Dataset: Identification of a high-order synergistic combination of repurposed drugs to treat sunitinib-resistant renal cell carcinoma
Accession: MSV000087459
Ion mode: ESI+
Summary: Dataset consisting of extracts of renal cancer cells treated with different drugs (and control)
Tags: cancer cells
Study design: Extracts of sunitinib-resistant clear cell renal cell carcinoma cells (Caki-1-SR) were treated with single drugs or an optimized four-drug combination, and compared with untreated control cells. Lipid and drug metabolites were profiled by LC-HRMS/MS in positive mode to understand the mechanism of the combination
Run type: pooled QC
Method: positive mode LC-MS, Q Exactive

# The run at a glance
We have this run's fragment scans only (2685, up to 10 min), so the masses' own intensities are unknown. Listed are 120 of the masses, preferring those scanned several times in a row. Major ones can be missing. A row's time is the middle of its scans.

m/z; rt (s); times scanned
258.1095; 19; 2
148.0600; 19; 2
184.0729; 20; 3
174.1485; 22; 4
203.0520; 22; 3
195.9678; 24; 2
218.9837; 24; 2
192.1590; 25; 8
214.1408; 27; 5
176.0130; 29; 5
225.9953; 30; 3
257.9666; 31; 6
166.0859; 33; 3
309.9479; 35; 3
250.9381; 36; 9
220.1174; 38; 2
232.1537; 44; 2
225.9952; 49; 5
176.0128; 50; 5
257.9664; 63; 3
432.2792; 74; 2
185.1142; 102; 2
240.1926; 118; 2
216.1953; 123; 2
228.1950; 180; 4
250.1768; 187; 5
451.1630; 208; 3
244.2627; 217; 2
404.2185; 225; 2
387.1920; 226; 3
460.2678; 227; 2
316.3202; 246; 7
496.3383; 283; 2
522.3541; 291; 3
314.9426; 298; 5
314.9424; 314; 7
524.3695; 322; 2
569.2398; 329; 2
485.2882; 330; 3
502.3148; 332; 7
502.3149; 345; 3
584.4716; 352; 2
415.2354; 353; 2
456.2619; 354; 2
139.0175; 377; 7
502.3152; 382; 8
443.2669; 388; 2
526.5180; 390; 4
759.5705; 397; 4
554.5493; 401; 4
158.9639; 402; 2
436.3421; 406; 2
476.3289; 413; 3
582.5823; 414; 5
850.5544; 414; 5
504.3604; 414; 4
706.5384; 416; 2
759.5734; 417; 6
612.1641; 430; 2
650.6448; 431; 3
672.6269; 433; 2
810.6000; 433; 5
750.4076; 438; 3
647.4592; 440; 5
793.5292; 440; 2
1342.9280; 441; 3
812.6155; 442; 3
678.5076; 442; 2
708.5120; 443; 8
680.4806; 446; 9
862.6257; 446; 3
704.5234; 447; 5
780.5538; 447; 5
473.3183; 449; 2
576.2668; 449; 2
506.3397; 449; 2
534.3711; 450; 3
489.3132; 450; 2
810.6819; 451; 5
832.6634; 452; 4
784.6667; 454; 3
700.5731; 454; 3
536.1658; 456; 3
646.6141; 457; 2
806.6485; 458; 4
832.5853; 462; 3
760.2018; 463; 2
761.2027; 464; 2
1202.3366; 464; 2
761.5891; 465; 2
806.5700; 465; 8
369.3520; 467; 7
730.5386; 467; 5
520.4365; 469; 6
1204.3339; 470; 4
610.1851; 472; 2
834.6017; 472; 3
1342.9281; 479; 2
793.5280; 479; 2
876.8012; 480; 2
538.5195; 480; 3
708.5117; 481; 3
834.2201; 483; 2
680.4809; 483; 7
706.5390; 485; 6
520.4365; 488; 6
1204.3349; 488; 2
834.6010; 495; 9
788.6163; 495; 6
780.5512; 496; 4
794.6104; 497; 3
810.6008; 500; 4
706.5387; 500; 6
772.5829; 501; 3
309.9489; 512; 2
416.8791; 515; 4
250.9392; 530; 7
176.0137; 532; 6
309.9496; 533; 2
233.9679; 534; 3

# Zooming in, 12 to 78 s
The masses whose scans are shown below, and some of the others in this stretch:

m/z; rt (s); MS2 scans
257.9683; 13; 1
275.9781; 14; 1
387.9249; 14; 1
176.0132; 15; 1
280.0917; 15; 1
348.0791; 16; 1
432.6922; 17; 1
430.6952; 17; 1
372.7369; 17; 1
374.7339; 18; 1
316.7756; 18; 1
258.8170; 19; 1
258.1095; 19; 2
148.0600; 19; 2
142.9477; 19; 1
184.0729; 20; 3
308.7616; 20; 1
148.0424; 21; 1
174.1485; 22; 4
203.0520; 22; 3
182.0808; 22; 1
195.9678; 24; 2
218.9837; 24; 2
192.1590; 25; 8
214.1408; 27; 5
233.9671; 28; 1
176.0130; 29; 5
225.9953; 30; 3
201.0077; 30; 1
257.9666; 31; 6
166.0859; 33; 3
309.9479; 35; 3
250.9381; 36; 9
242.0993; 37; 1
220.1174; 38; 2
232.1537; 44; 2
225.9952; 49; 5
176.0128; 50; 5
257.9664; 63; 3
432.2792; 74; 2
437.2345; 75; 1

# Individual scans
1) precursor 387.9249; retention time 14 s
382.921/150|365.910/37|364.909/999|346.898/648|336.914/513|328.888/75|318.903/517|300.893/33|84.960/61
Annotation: Likely inorganic or metal-containing ion.

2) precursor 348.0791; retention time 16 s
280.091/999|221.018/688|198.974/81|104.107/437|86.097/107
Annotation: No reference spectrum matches. No formula scored well. Small ions: 104.107 C5H14NO+, 86.097 C5H12N+.

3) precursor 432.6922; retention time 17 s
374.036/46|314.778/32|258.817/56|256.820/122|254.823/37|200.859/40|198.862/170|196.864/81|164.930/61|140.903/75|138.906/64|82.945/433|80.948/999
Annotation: Likely inorganic or metal-containing ion.

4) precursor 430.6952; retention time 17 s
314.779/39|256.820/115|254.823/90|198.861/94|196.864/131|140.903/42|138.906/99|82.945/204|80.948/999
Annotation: Likely inorganic or metal-containing ion.

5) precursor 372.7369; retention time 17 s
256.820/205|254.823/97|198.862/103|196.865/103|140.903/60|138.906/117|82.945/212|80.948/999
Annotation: Likely inorganic or metal-containing ion.

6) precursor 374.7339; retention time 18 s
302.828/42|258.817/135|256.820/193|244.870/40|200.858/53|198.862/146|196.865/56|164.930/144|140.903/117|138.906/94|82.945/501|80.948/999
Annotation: Likely inorganic or metal-containing ion.

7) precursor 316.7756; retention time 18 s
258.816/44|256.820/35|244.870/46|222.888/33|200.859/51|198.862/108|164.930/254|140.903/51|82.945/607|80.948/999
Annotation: Likely inorganic or metal-containing ion.

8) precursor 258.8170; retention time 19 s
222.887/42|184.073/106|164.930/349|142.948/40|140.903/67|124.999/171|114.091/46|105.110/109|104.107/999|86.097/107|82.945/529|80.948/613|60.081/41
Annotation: Likely inorganic or metal-containing ion.

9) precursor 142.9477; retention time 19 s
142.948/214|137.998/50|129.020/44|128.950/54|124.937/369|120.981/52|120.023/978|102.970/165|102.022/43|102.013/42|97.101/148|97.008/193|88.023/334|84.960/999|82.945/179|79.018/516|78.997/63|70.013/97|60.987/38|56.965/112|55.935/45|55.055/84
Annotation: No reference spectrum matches. No formula scored well. Losses from the precursor: H2O to 124.937.

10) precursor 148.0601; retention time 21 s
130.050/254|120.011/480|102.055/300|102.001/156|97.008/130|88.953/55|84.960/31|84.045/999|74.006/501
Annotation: Likely glutamic acid, NC(CCC(=O)O)C(=O)O (C5H9NO4, [M+H]+). Likely class: Carboxylic acids and derivatives.
Assigned peaks: 84.045 = C4H6NO+ loss of CH2O2 + H2O; 102.055 = C4H8NO2+ loss of CH2O2; 130.050 = C5H8NO3+ loss of H2O
Chance of each structure for C5H9NO4 [M+H]+: 80% glutamic acid, NC(CCC(=O)O)C(=O)O; 4% 2-hydroxyglutaramic acid, NC(=O)CCC(O)C(=O)O; 16% not listed

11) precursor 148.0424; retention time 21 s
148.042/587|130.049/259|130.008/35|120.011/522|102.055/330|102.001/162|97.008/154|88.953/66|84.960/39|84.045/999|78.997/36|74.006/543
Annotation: Ion formula probably C5H10NO2S+.
Assigned peaks: 74.006 = C2H4NS+ loss of C3H6O2; 84.045 = C4H6NO+ loss of CH4OS; 102.001 = C3H4NOS+ loss of C2H6O; 102.055 = C4H8NO2+ loss of CH2S; 120.011 = C3H6NO2S+ loss of C2H4; 148.042 = precursor

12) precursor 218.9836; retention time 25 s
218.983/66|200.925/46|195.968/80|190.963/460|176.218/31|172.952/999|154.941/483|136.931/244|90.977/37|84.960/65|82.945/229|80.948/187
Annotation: Likely inorganic or metal-containing ion.

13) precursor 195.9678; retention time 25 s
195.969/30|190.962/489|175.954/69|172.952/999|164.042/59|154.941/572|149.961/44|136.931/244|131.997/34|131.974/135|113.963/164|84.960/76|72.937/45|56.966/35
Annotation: Likely inorganic or metal-containing ion.

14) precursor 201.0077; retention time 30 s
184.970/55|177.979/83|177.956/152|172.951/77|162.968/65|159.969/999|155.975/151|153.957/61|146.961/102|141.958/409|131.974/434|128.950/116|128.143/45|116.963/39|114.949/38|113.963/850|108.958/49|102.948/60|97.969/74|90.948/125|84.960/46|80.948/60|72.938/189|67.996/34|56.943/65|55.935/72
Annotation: Likely inorganic or metal-containing ion.

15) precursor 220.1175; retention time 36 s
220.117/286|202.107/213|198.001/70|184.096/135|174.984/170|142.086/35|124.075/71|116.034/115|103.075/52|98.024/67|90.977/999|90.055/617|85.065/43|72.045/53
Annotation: Likely pantothenic acid, CC(C)(CO)C(O)C(=O)NCCC(=O)O (C9H17NO5, [M+H]+).

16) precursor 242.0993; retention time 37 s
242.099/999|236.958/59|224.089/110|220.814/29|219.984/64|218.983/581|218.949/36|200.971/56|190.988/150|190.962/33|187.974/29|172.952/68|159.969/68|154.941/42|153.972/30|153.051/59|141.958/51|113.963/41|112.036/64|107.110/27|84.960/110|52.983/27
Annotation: Appears at about the same time as scan 15, and the two masses fit one molecule, C9H17NO5, as [M+H]+ there and [M+Na]+ here. So this ion is probably C9H17NNaO5+.

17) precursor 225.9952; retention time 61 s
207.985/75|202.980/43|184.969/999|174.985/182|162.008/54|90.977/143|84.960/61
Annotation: Likely inorganic or metal-containing ion.

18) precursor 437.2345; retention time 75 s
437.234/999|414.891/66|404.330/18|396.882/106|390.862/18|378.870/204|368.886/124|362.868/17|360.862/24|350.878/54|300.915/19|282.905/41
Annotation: The ion is C18H38NaO10+. Another ion of the same compound would help confirm this.

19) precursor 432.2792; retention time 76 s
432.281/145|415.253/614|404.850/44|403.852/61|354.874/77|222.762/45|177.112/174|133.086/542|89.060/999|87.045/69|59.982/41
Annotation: Likely Nonaethylene glycol, OCCOCCOCCOCCOCCOCCOCCOCCOCCO (C18H38O10, [M+NH4]+). Likely class: Organooxygen compounds.
Assigned peaks: 87.045 = C4H7O2+; 89.060 = C4H9O2+ (*CCOCCO); 133.086 = C6H13O3+ (*CCOCCOCCO); 177.112 = C8H17O4+ (*CCOCCOCCOCCO); 415.253 = C18H39O10+ loss of NH3; 432.281 = precursor
Chance of each structure for C18H38O10 [M+NH4]+: 86% Nonaethylene glycol, OCCOCCOCCOCCOCCOCCOCCOCCOCCO; 14% not listed

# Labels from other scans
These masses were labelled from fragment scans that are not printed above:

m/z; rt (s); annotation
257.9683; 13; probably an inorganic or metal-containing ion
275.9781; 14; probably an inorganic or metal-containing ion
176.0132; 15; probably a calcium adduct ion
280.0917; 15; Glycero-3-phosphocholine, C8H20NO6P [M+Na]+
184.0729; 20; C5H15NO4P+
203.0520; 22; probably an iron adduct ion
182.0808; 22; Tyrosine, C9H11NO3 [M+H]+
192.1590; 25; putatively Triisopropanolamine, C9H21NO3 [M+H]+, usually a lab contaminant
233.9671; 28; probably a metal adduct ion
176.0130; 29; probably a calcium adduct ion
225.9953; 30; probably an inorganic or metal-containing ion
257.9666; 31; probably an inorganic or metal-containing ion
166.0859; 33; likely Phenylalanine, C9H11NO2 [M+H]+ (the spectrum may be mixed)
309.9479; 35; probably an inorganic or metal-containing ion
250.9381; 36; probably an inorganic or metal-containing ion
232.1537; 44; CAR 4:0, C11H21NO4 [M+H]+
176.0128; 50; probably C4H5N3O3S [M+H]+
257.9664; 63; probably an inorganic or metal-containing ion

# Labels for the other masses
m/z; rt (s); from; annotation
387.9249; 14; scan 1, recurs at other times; probably an inorganic or metal-containing ion (perhaps background, or a peak's tail)
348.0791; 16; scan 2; no label
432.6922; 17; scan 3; probably an inorganic or metal-containing ion
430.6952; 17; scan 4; probably an inorganic or metal-containing ion
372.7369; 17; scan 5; probably an inorganic or metal-containing ion
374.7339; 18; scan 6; probably an inorganic or metal-containing ion
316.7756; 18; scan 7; probably an inorganic or metal-containing ion
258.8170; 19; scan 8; probably an inorganic or metal-containing ion
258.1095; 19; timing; probably [M+H]+ of the molecule that gives 280.0917 (Glycero-3-phosphocholine)
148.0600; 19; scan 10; likely glutamic acid, C5H9NO4 [M+H]+
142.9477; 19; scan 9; no label
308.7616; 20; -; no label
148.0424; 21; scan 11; tentatively C5H10NO2S+
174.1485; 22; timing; probably [M+H-H2O]+ of the molecule that gives 192.1590 (putatively Triisopropanolamine), usually a lab contaminant
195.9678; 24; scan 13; probably an inorganic or metal-containing ion
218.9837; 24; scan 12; probably an inorganic or metal-containing ion
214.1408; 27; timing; probably [M+Na]+ of the molecule that gives 192.1590 (putatively Triisopropanolamine), usually a lab contaminant
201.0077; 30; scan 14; probably an inorganic or metal-containing ion
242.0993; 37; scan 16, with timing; probably [M+Na]+ of the molecule that gives 220.1174 (likely pantothenic acid)
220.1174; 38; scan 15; likely pantothenic acid, C9H17NO5 [M+H]+
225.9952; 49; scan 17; probably an inorganic or metal-containing ion
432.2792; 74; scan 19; likely Nonaethylene glycol, C18H38O10 [M+NH4]+, usually a lab contaminant
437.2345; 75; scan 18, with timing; probably [M+Na]+ of the molecule that gives 432.2792 (likely Nonaethylene glycol), usually a lab contaminant

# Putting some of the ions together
- At 15 s, 2 masses probably come from one molecule, Glycero-3-phosphocholine (C8H20NO6P): 280.0917 [M+Na]+ and 258.1095 [M+H]+.
- At 25 s, 3 masses probably come from one molecule, putatively Triisopropanolamine (C9H21NO3), usually a lab contaminant: 192.1590 [M+H]+, 214.1408 [M+Na]+ and 174.1485 [M+H-H2O]+.
- At 38 s, 2 masses probably come from one molecule, likely pantothenic acid (C9H17NO5): 220.1174 [M+H]+ and 242.0993 [M+Na]+.
- At 74 s, 2 masses probably come from one molecule, likely Nonaethylene glycol (C18H38O10), usually a lab contaminant: 432.2792 [M+NH4]+ and 437.2345 [M+Na]+.